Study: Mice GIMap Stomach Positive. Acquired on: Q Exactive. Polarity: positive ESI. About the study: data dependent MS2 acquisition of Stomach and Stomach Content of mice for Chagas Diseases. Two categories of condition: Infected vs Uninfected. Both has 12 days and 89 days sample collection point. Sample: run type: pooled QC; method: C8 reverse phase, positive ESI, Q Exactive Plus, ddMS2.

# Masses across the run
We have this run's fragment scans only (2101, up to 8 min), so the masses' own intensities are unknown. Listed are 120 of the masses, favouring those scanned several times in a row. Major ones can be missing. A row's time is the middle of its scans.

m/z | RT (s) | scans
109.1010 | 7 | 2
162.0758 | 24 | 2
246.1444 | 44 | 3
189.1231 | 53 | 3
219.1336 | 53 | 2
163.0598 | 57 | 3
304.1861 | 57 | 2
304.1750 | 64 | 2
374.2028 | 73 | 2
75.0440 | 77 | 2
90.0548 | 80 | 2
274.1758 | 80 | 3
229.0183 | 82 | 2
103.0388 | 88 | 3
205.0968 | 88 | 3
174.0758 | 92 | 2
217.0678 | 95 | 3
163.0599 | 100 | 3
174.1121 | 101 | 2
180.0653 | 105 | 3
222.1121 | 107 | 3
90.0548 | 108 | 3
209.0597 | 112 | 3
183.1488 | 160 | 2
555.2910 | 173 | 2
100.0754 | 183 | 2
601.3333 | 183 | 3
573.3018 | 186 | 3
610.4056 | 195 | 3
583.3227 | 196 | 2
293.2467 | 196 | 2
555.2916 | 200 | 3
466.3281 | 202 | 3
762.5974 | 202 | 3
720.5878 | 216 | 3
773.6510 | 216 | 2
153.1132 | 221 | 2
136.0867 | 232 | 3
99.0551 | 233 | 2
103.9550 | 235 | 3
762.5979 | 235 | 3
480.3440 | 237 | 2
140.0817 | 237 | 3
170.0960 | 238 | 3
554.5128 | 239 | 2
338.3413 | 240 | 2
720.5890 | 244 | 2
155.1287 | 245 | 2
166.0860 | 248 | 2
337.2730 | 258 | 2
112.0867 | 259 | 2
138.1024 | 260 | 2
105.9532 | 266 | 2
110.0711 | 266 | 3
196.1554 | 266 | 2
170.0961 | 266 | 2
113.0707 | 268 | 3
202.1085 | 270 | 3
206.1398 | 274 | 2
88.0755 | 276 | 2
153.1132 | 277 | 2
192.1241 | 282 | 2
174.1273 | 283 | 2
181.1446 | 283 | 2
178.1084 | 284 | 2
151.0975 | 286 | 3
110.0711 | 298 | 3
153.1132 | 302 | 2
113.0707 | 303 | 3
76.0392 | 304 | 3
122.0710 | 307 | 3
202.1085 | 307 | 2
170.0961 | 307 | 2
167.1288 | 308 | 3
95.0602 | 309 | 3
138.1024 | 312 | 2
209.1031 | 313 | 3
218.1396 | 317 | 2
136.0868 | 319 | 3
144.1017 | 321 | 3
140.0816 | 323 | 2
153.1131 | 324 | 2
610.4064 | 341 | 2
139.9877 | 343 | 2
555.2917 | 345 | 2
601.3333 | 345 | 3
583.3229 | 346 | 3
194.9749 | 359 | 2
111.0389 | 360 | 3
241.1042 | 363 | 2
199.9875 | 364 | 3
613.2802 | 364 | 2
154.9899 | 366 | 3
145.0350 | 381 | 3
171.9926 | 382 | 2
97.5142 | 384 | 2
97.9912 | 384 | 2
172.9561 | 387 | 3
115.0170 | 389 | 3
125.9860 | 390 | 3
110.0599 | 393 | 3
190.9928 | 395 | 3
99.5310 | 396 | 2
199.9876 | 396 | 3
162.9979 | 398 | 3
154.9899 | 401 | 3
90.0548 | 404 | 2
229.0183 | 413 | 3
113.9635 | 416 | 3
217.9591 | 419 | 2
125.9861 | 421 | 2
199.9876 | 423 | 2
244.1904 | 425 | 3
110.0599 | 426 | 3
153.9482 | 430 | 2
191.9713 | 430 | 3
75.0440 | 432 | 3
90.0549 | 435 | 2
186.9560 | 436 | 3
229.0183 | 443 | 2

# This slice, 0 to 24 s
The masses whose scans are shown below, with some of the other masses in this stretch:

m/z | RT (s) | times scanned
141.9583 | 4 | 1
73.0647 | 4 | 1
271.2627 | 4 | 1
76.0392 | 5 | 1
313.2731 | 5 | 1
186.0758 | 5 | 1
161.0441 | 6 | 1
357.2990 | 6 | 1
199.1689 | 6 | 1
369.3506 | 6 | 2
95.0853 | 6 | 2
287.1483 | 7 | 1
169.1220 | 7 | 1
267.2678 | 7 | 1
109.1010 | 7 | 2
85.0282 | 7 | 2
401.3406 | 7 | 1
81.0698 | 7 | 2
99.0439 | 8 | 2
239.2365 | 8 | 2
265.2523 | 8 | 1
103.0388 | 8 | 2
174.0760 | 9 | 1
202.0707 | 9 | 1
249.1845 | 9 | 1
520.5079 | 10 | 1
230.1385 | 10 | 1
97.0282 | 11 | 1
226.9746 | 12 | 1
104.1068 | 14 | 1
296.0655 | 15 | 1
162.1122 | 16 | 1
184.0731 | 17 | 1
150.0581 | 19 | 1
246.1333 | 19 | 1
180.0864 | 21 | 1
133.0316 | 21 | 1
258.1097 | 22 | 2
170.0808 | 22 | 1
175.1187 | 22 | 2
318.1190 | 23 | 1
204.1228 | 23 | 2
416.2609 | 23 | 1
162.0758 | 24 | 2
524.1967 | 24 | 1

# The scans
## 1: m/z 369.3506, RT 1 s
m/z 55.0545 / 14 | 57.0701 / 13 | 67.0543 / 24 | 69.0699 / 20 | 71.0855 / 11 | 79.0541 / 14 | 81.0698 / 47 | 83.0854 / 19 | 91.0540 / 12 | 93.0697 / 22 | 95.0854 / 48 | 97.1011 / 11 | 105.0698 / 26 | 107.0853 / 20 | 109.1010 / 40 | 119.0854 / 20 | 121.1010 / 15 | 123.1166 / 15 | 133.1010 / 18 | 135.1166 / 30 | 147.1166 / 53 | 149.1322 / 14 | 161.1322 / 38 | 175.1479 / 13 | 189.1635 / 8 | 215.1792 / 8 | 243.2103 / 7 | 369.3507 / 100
The ion is C27H45+. Class: Steroids and steroid derivatives.
Peak assignments: m/z 55.0545 C4H7+; m/z 57.0701 C4H9+; m/z 67.0543 C5H7+; m/z 69.0699 C5H9+; m/z 71.0855 C5H11+; m/z 79.0541 C6H7+; m/z 81.0698 C6H9+; m/z 83.0854 C6H11+; m/z 91.0540 C7H7+; m/z 93.0697 C7H9+; m/z 95.0854 C7H11+; m/z 97.1011 C7H13+; m/z 105.0698 C8H9+; m/z 107.0853 C8H11+; m/z 109.1010 C8H13+; m/z 119.0854 C9H11+; m/z 121.1010 C9H13+; m/z 123.1166 C9H15+; m/z 133.1010 C10H13+; m/z 135.1166 C10H15+; m/z 147.1166 C11H15+; m/z 149.1322 C11H17+; m/z 161.1322 C12H17+; m/z 175.1479 C13H19+; m/z 189.1635 C14H21+; m/z 215.1792 C16H23+; m/z 243.2103 C18H27+; m/z 369.3507 C27H45+ precursor

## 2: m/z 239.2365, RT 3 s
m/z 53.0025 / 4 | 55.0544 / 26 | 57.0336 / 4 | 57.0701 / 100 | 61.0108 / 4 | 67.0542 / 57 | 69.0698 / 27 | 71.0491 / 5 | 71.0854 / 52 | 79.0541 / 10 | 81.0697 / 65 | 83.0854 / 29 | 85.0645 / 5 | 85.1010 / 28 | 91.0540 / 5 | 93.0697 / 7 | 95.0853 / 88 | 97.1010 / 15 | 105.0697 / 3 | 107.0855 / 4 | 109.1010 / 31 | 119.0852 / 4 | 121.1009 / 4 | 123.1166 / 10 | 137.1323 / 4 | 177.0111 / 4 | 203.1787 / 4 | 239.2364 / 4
The ion is C16H31O+. Class: Fatty Acyls.
Peak assignments: m/z 55.0544 C4H7+; m/z 57.0336 C3H5O+; m/z 57.0701 C4H9+; m/z 67.0542 C5H7+; m/z 69.0698 C5H9+; m/z 71.0491 C4H7O+; m/z 71.0854 C5H11+; m/z 79.0541 C6H7+; m/z 81.0697 C6H9+; m/z 83.0854 C6H11+; m/z 85.0645 C5H9O+; m/z 85.1010 C6H13+; m/z 93.0697 C7H9+; m/z 95.0853 C7H11+; m/z 97.1010 C7H13+; m/z 109.1010 C8H13+; m/z 123.1166 C9H15+; m/z 239.2364 C16H31O+ precursor

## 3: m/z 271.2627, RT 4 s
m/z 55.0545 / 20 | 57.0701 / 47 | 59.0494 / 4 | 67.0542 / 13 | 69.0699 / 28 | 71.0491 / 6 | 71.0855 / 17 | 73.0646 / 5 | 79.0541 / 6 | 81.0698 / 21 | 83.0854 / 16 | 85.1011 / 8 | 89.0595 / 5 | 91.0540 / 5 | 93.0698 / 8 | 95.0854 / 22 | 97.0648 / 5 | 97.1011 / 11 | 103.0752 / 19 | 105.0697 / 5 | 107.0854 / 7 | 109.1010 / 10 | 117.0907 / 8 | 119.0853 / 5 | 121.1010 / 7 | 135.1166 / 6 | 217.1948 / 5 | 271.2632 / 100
Likely formula C17H34O2 ([M+H]+, ion C17H35O2+). Class: Fatty Acyls.
Peak assignments: m/z 55.0545 C4H7+; m/z 57.0701 C4H9+; m/z 59.0494 C3H7O+; m/z 67.0542 C5H7+; m/z 69.0699 C5H9+; m/z 71.0491 C4H7O+; m/z 71.0855 C5H11+; m/z 73.0646 C4H9O+; m/z 79.0541 C6H7+; m/z 81.0698 C6H9+; m/z 83.0854 C6H11+; m/z 85.1011 C6H13+; m/z 93.0698 C7H9+; m/z 95.0854 C7H11+; m/z 97.0648 C6H9O+; m/z 97.1011 C7H13+; m/z 103.0752 C5H11O2+; m/z 107.0854 C8H11+; m/z 109.1010 C8H13+; m/z 117.0907 C6H13O2+; m/z 121.1010 C9H13+; m/z 135.1166 C10H15+; m/z 271.2632 C17H35O2+ precursor

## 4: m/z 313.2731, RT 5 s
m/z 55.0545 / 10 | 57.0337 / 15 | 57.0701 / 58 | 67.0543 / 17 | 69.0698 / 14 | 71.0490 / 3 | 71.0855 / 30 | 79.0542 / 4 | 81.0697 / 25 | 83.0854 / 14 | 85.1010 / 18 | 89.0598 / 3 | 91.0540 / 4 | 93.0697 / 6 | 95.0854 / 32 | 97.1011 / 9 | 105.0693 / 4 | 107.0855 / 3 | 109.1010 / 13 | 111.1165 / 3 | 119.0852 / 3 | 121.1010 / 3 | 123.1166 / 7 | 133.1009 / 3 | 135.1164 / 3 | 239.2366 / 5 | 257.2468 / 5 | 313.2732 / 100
The ion is C19H37O3+. Class: Glycerolipids.
Peak assignments: m/z 55.0545 C4H7+; m/z 57.0337 C3H5O+; m/z 57.0701 C4H9+; m/z 67.0543 C5H7+; m/z 69.0698 C5H9+; m/z 71.0490 C4H7O+; m/z 71.0855 C5H11+; m/z 79.0542 C6H7+; m/z 81.0697 C6H9+; m/z 83.0854 C6H11+; m/z 85.1010 C6H13+; m/z 91.0540 C7H7+; m/z 93.0697 C7H9+; m/z 95.0854 C7H11+; m/z 97.1011 C7H13+; m/z 105.0693 C8H9+; m/z 107.0855 C8H11+; m/z 109.1010 C8H13+; m/z 111.1165 C8H15+; m/z 119.0852 C9H11+; m/z 121.1010 C9H13+; m/z 123.1166 C9H15+; m/z 133.1009 C10H13+; m/z 135.1164 C10H15+; m/z 239.2366 C16H31O+ (loss of C3H6O2); m/z 257.2468 C16H33O2+ (loss of C3H4O); m/z 313.2732 C19H37O3+ precursor

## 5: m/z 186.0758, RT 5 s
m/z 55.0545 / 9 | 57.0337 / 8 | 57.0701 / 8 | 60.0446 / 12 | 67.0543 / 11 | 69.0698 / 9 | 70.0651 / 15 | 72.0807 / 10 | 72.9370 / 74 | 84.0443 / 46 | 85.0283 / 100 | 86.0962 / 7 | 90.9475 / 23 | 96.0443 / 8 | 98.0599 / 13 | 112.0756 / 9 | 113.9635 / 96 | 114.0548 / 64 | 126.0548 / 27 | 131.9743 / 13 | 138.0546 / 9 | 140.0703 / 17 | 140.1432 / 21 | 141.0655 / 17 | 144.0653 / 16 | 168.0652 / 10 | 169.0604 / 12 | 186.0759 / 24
The ion is C8H12NO4+.
Peak assignments: m/z 55.0545 C4H7+; m/z 57.0337 C3H5O+; m/z 57.0701 C4H9+; m/z 60.0446 C2H6NO+; m/z 67.0543 C5H7+; m/z 69.0698 C5H9+; m/z 70.0651 C4H8N+; m/z 72.0807 C4H10N+; m/z 84.0443 C4H6NO+; m/z 85.0283 C4H5O2+; m/z 86.0962 C5H12N+ (loss of C3O4); m/z 96.0443 C5H6NO+ (loss of C3H6O3); m/z 98.0599 C5H8NO+ (loss of C3H4O3); m/z 112.0756 C6H10NO+ (loss of C2H2O3); m/z 114.0548 C5H8NO2+ (loss of C3H4O2); m/z 126.0548 C6H8NO2+ (loss of C2H4O2); m/z 138.0546 C7H8NO2+ (loss of CH4O2); m/z 140.0703 C7H10NO2+ (loss of CH2O2); m/z 144.0653 C6H10NO3+ (loss of C2H2O); m/z 168.0652 C8H10NO3+ (loss of H2O); m/z 186.0759 C8H12NO4+ precursor

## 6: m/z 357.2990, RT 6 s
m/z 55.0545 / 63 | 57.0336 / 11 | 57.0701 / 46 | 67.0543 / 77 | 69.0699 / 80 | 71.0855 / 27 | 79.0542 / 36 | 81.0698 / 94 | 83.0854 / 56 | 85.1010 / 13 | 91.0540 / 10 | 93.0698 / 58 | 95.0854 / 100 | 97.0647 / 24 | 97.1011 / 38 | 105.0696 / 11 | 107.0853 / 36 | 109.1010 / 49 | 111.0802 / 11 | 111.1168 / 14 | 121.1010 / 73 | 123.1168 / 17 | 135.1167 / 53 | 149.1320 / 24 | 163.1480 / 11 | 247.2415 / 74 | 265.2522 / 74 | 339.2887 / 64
[M+H]+ of MG 18:1, C21H40O4.
Peak assignments: m/z 55.0545 C4H7+; m/z 57.0336 C3H5O+; m/z 57.0701 C4H9+; m/z 67.0543 C5H7+; m/z 69.0699 C5H9+; m/z 71.0855 C5H11+; m/z 79.0542 C6H7+; m/z 81.0698 C6H9+; m/z 83.0854 C6H11+; m/z 85.1010 C6H13+; m/z 91.0540 C7H7+; m/z 93.0698 C7H9+; m/z 95.0854 C7H11+; m/z 97.0647 C6H9O+; m/z 97.1011 C7H13+; m/z 105.0696 C8H9+; m/z 107.0853 C8H11+; m/z 109.1010 C8H13+; m/z 111.0802 C7H11O+; m/z 111.1168 C8H15+; m/z 121.1010 C9H13+; m/z 123.1168 C9H15+; m/z 135.1167 C10H15+; m/z 149.1320 C11H17+; m/z 163.1480 C12H19+; m/z 247.2415 C18H31+; m/z 265.2522 C18H33O+ (loss of C3H8O3); m/z 339.2887 C21H39O3+ (loss of H2O)

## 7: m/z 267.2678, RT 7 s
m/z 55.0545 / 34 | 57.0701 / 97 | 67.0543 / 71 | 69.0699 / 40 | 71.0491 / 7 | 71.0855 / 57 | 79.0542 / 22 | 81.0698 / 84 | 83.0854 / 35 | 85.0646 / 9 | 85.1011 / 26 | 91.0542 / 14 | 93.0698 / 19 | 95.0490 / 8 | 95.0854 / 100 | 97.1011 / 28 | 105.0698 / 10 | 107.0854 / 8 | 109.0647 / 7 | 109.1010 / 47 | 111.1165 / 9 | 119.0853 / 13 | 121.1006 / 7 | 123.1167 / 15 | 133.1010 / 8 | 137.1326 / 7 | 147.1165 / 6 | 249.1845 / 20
The ion is C18H35O+.
Peak assignments: m/z 55.0545 C4H7+; m/z 57.0701 C4H9+; m/z 67.0543 C5H7+; m/z 69.0699 C5H9+; m/z 71.0491 C4H7O+; m/z 71.0855 C5H11+; m/z 79.0542 C6H7+; m/z 81.0698 C6H9+; m/z 83.0854 C6H11+; m/z 85.0646 C5H9O+; m/z 85.1011 C6H13+; m/z 93.0698 C7H9+; m/z 95.0854 C7H11+; m/z 97.1011 C7H13+; m/z 107.0854 C8H11+; m/z 109.1010 C8H13+; m/z 111.1165 C8H15+; m/z 121.1006 C9H13+; m/z 123.1167 C9H15+; m/z 137.1326 C10H17+
Ranked candidates for C18H34O [M+H]+: 0.05 octadec-1-yn-3-ol, C#CC(O)CCCCCCCCCCCCCCC; 0.05 octadec-1-en-5-one, C=CCCC(=O)CCCCCCCCCCCCC; 0.04 octadec-17-en-6-one, C=CCCCCCCCCCCC(=O)CCCCC; 0.86 other

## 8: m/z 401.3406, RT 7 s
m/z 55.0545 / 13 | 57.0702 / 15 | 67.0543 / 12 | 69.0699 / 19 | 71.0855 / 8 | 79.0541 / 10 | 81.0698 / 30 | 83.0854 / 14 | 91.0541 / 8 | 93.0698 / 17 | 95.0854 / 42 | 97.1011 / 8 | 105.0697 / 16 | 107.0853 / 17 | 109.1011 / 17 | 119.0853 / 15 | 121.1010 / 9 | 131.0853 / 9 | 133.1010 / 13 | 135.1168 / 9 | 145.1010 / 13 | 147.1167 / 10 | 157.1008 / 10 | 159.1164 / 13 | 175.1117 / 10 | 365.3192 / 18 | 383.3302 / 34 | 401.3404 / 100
The ion is C27H45O2+. Class: Steroids and steroid derivatives.
Peak assignments: m/z 55.0545 C4H7+; m/z 57.0702 C4H9+; m/z 67.0543 C5H7+; m/z 69.0699 C5H9+; m/z 71.0855 C5H11+; m/z 79.0541 C6H7+; m/z 81.0698 C6H9+; m/z 83.0854 C6H11+; m/z 91.0541 C7H7+; m/z 93.0698 C7H9+; m/z 95.0854 C7H11+; m/z 97.1011 C7H13+; m/z 105.0697 C8H9+; m/z 107.0853 C8H11+; m/z 109.1011 C8H13+; m/z 119.0853 C9H11+; m/z 121.1010 C9H13+; m/z 131.0853 C10H11+; m/z 133.1010 C10H13+; m/z 135.1168 C10H15+; m/z 145.1010 C11H13+; m/z 147.1167 C11H15+; m/z 157.1008 C12H13+; m/z 159.1164 C12H15+; m/z 175.1117 C12H15O+; m/z 365.3192 C27H41+ (loss of 2 H2O); m/z 383.3302 C27H43O+ (loss of H2O); m/z 401.3404 C27H45O2+ precursor

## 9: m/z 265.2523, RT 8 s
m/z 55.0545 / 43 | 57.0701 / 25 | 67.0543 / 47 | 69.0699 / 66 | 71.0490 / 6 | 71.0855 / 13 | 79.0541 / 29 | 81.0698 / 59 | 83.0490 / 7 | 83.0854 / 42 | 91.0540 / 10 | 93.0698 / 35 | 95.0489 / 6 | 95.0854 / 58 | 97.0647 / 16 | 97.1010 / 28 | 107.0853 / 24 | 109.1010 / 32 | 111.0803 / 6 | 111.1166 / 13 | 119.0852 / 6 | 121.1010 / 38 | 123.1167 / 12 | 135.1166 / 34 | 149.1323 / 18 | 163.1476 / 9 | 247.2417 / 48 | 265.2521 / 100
The ion is C18H33O+. Class: Fatty Acyls.
Peak assignments: m/z 55.0545 C4H7+; m/z 57.0701 C4H9+; m/z 67.0543 C5H7+; m/z 69.0699 C5H9+; m/z 71.0490 C4H7O+; m/z 71.0855 C5H11+; m/z 79.0541 C6H7+; m/z 81.0698 C6H9+; m/z 83.0490 C5H7O+; m/z 83.0854 C6H11+; m/z 91.0540 C7H7+; m/z 93.0698 C7H9+; m/z 95.0489 C6H7O+; m/z 95.0854 C7H11+; m/z 97.0647 C6H9O+; m/z 97.1010 C7H13+; m/z 107.0853 C8H11+; m/z 109.1010 C8H13+; m/z 111.0803 C7H11O+; m/z 111.1166 C8H15+; m/z 119.0852 C9H11+; m/z 121.1010 C9H13+; m/z 123.1167 C9H15+; m/z 135.1166 C10H15+; m/z 149.1323 C11H17+; m/z 163.1476 C12H19+; m/z 247.2417 C18H31+ (loss of H2O); m/z 265.2521 C18H33O+ precursor

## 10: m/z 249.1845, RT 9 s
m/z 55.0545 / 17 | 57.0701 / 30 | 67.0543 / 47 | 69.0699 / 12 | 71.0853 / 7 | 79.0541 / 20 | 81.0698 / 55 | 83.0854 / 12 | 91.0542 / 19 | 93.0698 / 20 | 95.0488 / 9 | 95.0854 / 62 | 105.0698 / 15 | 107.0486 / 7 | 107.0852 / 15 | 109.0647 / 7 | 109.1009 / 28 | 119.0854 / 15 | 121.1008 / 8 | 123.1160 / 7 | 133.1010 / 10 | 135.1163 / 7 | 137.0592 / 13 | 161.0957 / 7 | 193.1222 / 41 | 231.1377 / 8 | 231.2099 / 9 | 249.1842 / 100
The ion is C16H25O2+.
Peak assignments: m/z 55.0545 C4H7+; m/z 57.0701 C4H9+; m/z 67.0543 C5H7+; m/z 69.0699 C5H9+; m/z 71.0853 C5H11+; m/z 79.0541 C6H7+; m/z 81.0698 C6H9+; m/z 83.0854 C6H11+; m/z 91.0542 C7H7+; m/z 93.0698 C7H9+; m/z 95.0488 C6H7O+; m/z 95.0854 C7H11+; m/z 105.0698 C8H9+; m/z 107.0486 C7H7O+; m/z 107.0852 C8H11+; m/z 109.0647 C7H9O+; m/z 109.1009 C8H13+; m/z 119.0854 C9H11+; m/z 121.1008 C9H13+; m/z 123.1160 C9H15+; m/z 133.1010 C10H13+; m/z 135.1163 C10H15+; m/z 137.0592 C8H9O2+; m/z 161.0957 C11H13O+ (loss of C5H12O); m/z 193.1222 C12H17O2+ (loss of C4H8); m/z 249.1842 C16H25O2+ precursor

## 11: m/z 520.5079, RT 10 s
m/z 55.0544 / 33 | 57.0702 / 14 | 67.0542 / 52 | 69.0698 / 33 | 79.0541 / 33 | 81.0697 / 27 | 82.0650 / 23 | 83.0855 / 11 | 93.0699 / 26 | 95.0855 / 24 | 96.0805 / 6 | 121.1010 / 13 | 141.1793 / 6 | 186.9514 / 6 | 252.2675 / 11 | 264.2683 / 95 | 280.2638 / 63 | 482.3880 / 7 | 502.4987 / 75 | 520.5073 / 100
ceramide; Cer 18:1;O2/16:0; C34H67NO3; [M+H-H2O]+. Double-bond positions are not determined.
Peak assignments: m/z 55.0544 C4H7+; m/z 57.0702 C4H9+; m/z 67.0542 C5H7+; m/z 69.0698 C5H9+; m/z 79.0541 C6H7+; m/z 81.0697 C6H9+; m/z 82.0650 C5H8N+; m/z 83.0855 C6H11+; m/z 93.0699 C7H9+; m/z 95.0855 C7H11+; m/z 96.0805 C6H10N+; m/z 121.1010 C9H13+; m/z 252.2675 C17H34N+; m/z 264.2683 C18H34N+; m/z 280.2638 C18H34NO+; m/z 502.4987 C34H64NO+ (loss of H2O); m/z 520.5073 C34H66NO2+ precursor

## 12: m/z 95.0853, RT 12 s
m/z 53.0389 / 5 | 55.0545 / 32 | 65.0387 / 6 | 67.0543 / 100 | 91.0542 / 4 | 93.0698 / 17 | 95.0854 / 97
The ion is C7H11+. May be an in-source fragment.
Peak assignments: m/z 53.0389 C4H5+ (loss of C3H6); m/z 55.0545 C4H7+ (loss of C3H4); m/z 65.0387 C5H5+ (loss of C2H6); m/z 67.0543 C5H7+ (loss of C2H4); m/z 95.0854 C7H11+ precursor

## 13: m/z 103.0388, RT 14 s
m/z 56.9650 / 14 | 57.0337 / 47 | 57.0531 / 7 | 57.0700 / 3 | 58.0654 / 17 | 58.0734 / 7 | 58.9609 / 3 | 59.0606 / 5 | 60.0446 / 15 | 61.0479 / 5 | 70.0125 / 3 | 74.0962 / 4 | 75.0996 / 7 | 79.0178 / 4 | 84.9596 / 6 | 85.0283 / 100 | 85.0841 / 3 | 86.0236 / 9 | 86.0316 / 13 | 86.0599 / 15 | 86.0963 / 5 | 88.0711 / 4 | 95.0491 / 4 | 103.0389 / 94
The ion is C4H7O3+. May be an in-source fragment.
Peak assignments: m/z 57.0337 C3H5O+ (loss of CH2O2); m/z 85.0283 C4H5O2+ (loss of H2O); m/z 103.0389 C4H7O3+ precursor

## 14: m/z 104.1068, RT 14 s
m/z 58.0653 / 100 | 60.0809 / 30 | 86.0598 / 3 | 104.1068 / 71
The ion is C5H14NO+. Class: Organonitrogen compounds.
Peak assignments: m/z 58.0653 C3H8N+ (loss of C2H6O); m/z 60.0809 C3H10N+ (loss of C2H4O); m/z 104.1068 C5H14NO+ precursor

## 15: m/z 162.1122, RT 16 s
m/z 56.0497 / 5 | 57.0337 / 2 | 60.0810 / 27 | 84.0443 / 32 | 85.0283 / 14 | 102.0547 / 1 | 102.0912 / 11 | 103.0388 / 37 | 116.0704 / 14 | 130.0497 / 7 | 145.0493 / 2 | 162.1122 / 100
The ion is C7H16NO3+. Class: Organonitrogen compounds.
Peak assignments: m/z 56.0497 C3H6N+; m/z 57.0337 C3H5O+; m/z 60.0810 C3H10N+; m/z 84.0443 C4H6NO+; m/z 85.0283 C4H5O2+; m/z 102.0912 C5H12NO+ (loss of C2H4O2); m/z 103.0388 C4H7O3+ (loss of C3H9N); m/z 116.0704 C5H10NO2+ (loss of C2H6O); m/z 162.1122 C7H16NO3+ precursor

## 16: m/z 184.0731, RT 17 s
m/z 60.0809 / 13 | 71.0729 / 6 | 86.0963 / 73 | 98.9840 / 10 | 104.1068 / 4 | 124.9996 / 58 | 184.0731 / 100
The ion is C5H15NO4P+.
Peak assignments: m/z 60.0809 C3H10N+; m/z 86.0963 C5H12N+ (loss of H3PO4); m/z 98.9840 H4O4P+ (loss of C5H11N); m/z 104.1068 C5H14NO+ (loss of HPO3); m/z 124.9996 C2H6O4P+ (loss of C3H9N); m/z 184.0731 C5H15NO4P+ precursor
Ranked candidates for C5H14NO4P [M]+: 0.48 Phosphocholine, C[N+](C)(C)CCOP(=O)([O-])O; 0.52 other

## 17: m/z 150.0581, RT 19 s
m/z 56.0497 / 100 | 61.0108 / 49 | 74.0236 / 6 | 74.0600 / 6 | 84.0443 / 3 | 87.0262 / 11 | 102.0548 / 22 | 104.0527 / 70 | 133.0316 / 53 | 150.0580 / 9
Neutral formula C5H11NO2S ([M+H]+); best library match Methionine, SMILES CSCCC(N)C(=O)O. Belongs to Organic acids and derivatives / Carboxylic acids and derivatives.
Peak assignments: m/z 56.0497 C3H6N+ (loss of C2H6O2S); m/z 61.0108 C2H5S+ (loss of C3H7NO2); m/z 74.0236 C2H4NO2+ (loss of C3H8S); m/z 74.0600 C3H8NO+ (loss of C2H4OS); m/z 84.0443 C4H6NO+; m/z 87.0262 C4H7S+ (loss of CH5NO2); m/z 102.0548 C4H8NO2+ (loss of CH4S); m/z 104.0527 C4H10NS+ (loss of CH2O2); m/z 133.0316 C5H9O2S+ (loss of NH3); m/z 150.0580 C5H12NO2S+ precursor

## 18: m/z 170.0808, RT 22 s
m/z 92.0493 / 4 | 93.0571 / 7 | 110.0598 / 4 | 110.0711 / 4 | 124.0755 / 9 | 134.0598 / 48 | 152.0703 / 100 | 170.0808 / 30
Likely formula C8H11NO3 ([M+H]+, ion C8H12NO3+).
Peak assignments: m/z 92.0493 C6H6N+ (loss of C2H6O3); m/z 124.0755 C7H10NO+ (loss of CH2O2); m/z 134.0598 C8H8NO+ (loss of 2 H2O); m/z 152.0703 C8H10NO2+ (loss of H2O); m/z 170.0808 C8H12NO3+ precursor
Ranked candidates for C8H11NO3 [M+H]+: 0.19 pyridoxine, Cc1ncc(CO)c(CO)c1O; 0.04 1-pyridin-3-ylpropane-1,2,3-triol, OCC(O)C(O)c1cccnc1; 0.77 other

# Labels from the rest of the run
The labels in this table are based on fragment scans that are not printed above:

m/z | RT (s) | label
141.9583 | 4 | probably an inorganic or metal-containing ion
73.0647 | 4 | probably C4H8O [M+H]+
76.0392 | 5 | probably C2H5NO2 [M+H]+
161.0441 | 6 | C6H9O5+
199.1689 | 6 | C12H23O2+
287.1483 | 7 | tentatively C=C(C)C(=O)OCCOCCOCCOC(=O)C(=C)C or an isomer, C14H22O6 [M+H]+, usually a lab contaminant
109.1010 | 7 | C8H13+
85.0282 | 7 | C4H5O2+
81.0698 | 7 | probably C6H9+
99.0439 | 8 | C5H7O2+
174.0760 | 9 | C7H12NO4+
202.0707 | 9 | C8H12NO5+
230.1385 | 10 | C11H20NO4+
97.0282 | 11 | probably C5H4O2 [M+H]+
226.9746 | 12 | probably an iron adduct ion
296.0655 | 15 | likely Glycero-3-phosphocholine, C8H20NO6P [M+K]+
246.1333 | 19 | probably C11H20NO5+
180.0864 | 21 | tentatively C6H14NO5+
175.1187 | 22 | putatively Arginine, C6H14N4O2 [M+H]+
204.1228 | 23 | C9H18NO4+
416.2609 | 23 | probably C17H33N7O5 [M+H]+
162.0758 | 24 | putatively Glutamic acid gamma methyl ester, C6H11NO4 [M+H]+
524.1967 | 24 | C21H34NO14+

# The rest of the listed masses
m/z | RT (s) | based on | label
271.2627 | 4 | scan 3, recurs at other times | probably C17H34O2 [M+H]+ (perhaps background, or a peak's tail)
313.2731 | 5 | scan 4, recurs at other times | C19H37O3+ (perhaps background, or a peak's tail)
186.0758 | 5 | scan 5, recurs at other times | C8H12NO4+ (perhaps background, or a peak's tail)
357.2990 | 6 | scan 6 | MG 18:1, C21H40O4 [M+H]+
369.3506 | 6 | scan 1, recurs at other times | C27H45+ (perhaps background, or a peak's tail)
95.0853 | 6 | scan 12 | C7H11+
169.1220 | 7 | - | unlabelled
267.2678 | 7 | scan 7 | C18H35O+
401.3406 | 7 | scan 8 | C27H45O2+
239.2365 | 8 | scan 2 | C16H31O+
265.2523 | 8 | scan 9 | C18H33O+
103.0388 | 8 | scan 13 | C4H7O3+
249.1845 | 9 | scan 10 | C16H25O2+
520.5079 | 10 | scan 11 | Cer 18:1;O2/16:0, C34H67NO3 [M+H-H2O]+
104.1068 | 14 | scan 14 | C5H14NO+
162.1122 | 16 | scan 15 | C7H16NO3+
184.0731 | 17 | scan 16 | C5H15NO4P+
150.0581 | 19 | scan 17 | putatively Methionine, C5H11NO2S [M+H]+
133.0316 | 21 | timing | probably [M+H-NH3]+ of the molecule that gives 150.0581 (putatively Methionine)
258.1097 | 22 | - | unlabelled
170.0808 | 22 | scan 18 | probably C8H11NO3 [M+H]+
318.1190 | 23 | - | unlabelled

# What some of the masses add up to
- At 19 s, 2 masses probably come from one molecule, putatively Methionine (C5H11NO2S): 150.0581 [M+H]+ and 133.0316 [M+H-NH3]+.